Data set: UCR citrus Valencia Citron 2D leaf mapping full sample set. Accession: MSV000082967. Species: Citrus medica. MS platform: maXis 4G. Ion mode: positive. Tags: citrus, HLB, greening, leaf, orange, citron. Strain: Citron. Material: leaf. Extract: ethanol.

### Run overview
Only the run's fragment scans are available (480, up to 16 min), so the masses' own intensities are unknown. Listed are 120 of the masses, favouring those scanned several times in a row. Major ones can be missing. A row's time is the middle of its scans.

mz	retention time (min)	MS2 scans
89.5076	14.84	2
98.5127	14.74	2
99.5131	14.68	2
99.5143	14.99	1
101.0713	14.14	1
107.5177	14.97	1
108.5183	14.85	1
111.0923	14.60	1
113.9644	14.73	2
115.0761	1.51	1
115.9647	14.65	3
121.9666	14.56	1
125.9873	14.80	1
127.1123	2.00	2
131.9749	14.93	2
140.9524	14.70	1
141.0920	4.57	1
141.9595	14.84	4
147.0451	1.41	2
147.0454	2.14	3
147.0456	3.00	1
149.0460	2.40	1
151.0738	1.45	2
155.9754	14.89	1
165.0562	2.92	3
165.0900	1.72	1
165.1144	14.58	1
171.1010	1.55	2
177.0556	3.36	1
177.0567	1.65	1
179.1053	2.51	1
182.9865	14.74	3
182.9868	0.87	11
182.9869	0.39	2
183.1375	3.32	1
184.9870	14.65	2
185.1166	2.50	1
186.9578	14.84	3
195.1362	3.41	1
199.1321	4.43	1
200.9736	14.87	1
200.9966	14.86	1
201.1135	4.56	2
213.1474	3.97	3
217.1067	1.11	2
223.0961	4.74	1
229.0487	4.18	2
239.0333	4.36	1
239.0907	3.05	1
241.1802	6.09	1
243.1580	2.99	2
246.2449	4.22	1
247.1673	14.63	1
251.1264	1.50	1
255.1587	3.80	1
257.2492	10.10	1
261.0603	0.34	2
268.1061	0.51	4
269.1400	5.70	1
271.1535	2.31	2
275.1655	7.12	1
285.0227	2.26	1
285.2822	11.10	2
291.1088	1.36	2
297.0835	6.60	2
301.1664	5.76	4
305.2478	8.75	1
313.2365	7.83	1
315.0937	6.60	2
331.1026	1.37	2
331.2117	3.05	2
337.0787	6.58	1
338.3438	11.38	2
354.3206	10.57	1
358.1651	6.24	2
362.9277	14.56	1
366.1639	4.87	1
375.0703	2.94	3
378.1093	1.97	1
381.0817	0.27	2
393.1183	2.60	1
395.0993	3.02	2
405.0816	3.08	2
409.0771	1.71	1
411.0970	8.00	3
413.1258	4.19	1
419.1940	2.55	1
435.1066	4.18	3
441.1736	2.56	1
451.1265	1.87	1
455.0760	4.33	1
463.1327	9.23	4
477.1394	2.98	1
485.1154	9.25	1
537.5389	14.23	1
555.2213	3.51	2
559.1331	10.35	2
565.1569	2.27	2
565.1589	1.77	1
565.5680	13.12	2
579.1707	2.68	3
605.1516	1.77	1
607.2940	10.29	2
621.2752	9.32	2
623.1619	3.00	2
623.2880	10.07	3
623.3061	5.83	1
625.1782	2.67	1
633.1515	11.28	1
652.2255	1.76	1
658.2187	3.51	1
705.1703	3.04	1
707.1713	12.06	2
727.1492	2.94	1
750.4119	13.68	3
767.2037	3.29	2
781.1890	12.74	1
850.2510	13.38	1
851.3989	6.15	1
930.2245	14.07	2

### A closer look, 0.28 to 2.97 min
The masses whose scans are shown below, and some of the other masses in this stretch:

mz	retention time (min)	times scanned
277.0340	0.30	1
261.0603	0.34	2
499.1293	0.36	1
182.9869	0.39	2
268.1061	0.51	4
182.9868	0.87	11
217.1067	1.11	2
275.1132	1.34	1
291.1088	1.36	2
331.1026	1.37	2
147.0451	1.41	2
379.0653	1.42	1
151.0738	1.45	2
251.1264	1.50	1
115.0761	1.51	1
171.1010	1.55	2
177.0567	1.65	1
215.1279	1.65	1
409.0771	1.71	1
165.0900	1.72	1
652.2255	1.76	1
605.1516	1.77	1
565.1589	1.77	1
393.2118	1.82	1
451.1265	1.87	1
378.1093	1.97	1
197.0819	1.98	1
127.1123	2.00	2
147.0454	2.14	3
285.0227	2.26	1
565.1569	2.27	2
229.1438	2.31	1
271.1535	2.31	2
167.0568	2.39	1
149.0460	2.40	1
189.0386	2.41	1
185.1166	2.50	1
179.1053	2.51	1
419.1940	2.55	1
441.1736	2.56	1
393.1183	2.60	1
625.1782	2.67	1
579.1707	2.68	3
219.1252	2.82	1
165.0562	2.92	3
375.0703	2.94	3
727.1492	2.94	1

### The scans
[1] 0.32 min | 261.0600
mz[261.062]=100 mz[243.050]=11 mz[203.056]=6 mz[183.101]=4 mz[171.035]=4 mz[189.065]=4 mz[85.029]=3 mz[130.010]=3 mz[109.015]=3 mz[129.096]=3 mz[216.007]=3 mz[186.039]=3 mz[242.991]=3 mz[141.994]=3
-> Mass differences fit H2O to 243.050, C6H8O6 to 85.029.

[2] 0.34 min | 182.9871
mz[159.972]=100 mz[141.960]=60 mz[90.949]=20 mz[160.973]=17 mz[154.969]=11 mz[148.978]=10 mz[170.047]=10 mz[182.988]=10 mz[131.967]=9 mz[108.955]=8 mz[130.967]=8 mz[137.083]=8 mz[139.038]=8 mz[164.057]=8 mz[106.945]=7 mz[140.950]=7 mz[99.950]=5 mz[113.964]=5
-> Reads as inorganic or metal-containing ion. A better scan would help confirm this.

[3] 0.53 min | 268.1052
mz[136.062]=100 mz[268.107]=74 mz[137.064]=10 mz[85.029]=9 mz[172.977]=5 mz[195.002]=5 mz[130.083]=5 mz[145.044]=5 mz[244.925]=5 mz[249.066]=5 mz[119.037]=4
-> Mass differences fit C5H8O4 to 136.062.

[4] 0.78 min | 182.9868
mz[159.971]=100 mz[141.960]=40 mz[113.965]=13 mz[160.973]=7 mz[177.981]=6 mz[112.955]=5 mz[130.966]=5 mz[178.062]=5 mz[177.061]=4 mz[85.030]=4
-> Reads as inorganic or metal-containing ion.

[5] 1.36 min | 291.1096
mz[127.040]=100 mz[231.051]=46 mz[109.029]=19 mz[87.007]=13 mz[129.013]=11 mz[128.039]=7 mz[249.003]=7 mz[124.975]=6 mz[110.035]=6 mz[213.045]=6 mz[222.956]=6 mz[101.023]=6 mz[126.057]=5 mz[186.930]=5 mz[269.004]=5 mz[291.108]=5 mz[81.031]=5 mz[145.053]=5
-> Tentative composition C12H19O8+. A better scan would help confirm this.

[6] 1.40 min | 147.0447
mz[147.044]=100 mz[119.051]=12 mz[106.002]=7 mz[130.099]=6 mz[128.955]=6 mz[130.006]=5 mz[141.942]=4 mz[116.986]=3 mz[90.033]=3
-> Ion formula C9H7O2+; adduct and structure open. A better scan would help confirm this.

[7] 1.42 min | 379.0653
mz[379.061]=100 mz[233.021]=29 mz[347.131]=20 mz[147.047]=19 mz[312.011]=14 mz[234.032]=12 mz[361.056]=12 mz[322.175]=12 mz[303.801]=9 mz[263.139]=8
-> Mass differences fit H2O to 361.056. Tentative composition C15H16NaO10+. A better scan would help confirm this.

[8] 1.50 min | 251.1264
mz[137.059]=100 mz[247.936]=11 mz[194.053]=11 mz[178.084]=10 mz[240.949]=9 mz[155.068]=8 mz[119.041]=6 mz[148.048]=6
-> Ranked ion formulas (unconfirmed): C14H19O4+, score 0.28.

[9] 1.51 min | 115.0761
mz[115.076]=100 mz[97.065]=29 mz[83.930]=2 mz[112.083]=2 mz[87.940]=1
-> Mass differences fit H2O to 97.065. Likely formula C6H10O2 ([M+H]+, ion C6H11O2+).
Possible structures for C6H10O2 [M+H]+ (probability):
- Gamma-Caprolactone, CCC1CCC(=O)O1, p=0.27
- not listed, p=0.73

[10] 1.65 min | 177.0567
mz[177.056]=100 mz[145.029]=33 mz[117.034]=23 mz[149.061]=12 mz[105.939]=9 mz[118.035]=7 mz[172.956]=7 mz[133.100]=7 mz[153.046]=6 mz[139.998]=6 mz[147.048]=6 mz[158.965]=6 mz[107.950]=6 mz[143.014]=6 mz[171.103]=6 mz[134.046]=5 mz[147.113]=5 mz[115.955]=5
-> Mass differences fit CO to 149.061, C2H4O2 to 117.034.

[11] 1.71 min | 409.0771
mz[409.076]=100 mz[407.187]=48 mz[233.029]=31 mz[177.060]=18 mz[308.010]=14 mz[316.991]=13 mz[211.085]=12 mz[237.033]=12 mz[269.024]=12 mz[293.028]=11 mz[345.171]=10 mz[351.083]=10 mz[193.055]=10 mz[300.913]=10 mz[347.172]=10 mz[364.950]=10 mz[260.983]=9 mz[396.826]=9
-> Tentative composition C16H18NaO11+. A better scan would help confirm this.

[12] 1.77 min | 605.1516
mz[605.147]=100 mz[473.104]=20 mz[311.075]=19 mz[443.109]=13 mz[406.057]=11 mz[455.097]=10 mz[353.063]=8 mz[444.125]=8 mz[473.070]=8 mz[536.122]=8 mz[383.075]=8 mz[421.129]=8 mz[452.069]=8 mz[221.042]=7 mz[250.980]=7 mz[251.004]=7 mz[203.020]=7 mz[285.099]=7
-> Tentative composition C26H30NaO15+. A better scan would help confirm this.

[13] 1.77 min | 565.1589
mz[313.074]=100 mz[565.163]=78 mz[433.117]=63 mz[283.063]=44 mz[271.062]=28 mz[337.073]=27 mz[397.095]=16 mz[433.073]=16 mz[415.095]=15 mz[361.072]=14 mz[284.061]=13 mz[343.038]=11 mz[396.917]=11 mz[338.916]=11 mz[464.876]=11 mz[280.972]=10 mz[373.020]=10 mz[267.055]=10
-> Mass differences fit C5H8O4 to 433.117.

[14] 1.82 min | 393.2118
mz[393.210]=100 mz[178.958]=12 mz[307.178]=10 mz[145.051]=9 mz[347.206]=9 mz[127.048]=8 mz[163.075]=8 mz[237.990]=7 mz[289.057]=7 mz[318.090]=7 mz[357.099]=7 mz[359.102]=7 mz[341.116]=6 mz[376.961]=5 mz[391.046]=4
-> Mass differences fit CH2O2 to 347.206. Tentative composition C16H34NaO9+. This ion alone may not settle the call.

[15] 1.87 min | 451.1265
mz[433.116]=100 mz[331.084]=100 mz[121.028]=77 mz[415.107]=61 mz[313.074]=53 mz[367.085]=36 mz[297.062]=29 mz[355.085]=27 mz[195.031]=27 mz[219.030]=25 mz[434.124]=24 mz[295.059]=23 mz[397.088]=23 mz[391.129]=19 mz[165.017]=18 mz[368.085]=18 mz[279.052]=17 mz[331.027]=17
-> Mass differences fit H2O to 433.116, 2 H2O to 415.107. Tentative composition C21H23O11+.

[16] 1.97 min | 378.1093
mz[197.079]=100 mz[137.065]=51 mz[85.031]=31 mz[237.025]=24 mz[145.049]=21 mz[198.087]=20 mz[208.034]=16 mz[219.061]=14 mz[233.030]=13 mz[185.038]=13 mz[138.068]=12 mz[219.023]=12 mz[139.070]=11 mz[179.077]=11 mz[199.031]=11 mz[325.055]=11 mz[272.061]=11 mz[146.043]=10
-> Ranked ion formulas (unconfirmed): C15H19F3N3O3S+, score 0.46.

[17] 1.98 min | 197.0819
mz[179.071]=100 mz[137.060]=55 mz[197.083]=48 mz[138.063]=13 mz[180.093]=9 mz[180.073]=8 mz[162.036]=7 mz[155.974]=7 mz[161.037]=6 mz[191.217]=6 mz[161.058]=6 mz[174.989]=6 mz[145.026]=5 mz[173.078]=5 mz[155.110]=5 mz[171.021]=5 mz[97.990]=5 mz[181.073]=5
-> Mass differences fit H2O to 179.071, C2H4O2 to 137.060. Likely formula C10H12O4 ([M+H]+, ion C10H13O4+). A better scan would help confirm this.

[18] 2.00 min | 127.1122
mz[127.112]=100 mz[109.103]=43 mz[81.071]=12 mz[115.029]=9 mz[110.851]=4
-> Mass differences fit C2H6O to 81.071. Ion formula C8H15O+; adduct and structure open. A better scan would help confirm this.

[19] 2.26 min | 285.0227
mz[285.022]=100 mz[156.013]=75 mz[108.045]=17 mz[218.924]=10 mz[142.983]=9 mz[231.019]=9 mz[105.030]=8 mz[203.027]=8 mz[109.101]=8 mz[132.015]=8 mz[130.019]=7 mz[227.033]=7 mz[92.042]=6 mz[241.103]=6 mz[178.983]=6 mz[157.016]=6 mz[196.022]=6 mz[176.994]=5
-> Tentative composition C10H10ClN4O2S+.

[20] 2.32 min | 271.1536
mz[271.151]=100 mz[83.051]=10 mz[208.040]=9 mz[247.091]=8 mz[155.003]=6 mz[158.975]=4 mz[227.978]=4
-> Tentative composition C12H24NaO5+. This ion alone may not settle the call.

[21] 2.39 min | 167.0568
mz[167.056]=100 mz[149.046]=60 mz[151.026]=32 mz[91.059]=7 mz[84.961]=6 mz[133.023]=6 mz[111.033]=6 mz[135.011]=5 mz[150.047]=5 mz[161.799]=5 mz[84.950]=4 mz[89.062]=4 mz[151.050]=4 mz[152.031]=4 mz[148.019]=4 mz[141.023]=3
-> Mass differences fit H2O to 149.046. Tentative composition C6H15OS2+. This ion alone may not settle the call.

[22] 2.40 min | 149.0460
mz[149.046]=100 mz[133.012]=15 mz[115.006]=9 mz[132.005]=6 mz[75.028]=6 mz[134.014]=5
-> Tentative composition C6H13S2+. A better scan would help confirm this.

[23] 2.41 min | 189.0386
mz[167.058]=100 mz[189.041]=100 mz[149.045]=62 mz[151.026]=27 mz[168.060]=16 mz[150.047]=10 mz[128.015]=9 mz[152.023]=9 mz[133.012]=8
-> Reads as siloxane background ion.

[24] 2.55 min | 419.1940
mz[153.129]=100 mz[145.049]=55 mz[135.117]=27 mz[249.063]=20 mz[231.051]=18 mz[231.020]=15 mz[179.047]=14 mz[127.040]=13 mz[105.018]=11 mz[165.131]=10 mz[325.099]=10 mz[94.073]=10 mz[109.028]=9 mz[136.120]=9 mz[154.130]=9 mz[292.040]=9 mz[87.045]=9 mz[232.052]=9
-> Tentative composition C19H31O10+. A better scan would help confirm this. Much of the strong signal is not assigned to this ion.

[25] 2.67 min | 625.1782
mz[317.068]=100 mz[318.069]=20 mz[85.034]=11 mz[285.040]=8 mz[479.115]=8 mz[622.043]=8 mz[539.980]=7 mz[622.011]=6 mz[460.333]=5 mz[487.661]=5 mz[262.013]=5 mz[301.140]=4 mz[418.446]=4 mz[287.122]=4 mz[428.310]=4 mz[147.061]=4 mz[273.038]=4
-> Ion formula C28H33O16+; adduct and structure open. A better scan would help confirm this.

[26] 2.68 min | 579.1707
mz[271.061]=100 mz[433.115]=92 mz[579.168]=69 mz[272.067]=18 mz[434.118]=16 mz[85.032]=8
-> [M+H]+ of C27H30O14; a weak lead is Isorhoifolin, CC1OC(OCC2OC(Oc3cc(O)c4c(=O)cc(-c5ccc(O)cc5)oc4c3)C(O)C(O)C2O)C(O)C(O)C1O or something close to it.

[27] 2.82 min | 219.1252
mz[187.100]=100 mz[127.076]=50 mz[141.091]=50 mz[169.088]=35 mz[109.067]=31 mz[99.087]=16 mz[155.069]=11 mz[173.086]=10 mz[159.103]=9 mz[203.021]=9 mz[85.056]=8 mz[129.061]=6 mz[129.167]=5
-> Ranked ion formulas (unconfirmed): C9H20N2O2P+, score 0.25.

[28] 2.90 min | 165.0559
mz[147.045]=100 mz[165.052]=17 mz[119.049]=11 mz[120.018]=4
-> Mass differences fit H2O to 147.045, CH2O2 to 119.049. Tentative composition C9H9O3+.

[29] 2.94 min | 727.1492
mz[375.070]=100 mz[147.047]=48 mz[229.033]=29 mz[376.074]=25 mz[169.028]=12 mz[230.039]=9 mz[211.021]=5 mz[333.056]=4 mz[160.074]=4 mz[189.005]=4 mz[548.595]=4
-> Tentative composition C32H32NaO18+.

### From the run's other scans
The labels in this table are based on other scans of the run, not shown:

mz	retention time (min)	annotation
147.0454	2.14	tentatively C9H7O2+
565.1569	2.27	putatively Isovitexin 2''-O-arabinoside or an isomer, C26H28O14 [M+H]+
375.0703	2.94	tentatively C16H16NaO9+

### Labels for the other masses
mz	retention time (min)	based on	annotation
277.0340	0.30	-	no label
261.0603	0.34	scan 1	no label
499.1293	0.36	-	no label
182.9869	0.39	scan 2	probably an inorganic or metal-containing ion
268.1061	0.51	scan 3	no label
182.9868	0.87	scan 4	probably an inorganic or metal-containing ion
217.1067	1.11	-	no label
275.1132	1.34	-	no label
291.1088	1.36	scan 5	tentatively C12H19O8+
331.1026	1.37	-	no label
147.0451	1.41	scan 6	probably C9H7O2+
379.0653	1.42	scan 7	tentatively C15H16NaO10+
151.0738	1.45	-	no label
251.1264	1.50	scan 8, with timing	probably [2M+Na]+ of the molecule that gives 115.0761 (C6H10O2)
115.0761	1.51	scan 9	probably C6H10O2 [M+H]+
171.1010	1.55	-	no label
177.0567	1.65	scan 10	no label
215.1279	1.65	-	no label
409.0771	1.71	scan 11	tentatively C16H18NaO11+
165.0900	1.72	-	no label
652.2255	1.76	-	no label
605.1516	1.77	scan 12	tentatively C26H30NaO15+
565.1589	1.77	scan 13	no label
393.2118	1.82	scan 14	tentatively C16H34NaO9+
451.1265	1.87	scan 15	tentatively C21H23O11+
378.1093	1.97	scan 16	no label
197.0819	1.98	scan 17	probably C10H12O4 [M+H]+
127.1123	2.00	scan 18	probably C8H15O+
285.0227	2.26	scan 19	tentatively C10H10ClN4O2S+
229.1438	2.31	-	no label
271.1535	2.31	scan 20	tentatively C12H24NaO5+
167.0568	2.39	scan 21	tentatively C6H15OS2+
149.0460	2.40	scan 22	tentatively C6H13S2+
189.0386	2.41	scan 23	probably a siloxane background ion
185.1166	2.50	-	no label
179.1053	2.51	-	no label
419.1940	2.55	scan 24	tentatively C19H31O10+ (the spectrum may be mixed)
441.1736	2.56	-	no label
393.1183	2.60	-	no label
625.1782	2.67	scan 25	probably C28H33O16+
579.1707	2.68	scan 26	tentatively Isorhoifolin or an isomer, C27H30O14 [M+H]+
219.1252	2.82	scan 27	no label
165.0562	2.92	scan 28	tentatively C9H9O3+
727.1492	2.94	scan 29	tentatively C32H32NaO18+

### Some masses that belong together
- At 1.51 min, 2 masses probably come from one molecule, C6H10O2: 115.0761 [M+H]+ and 251.1264 [2M+Na]+.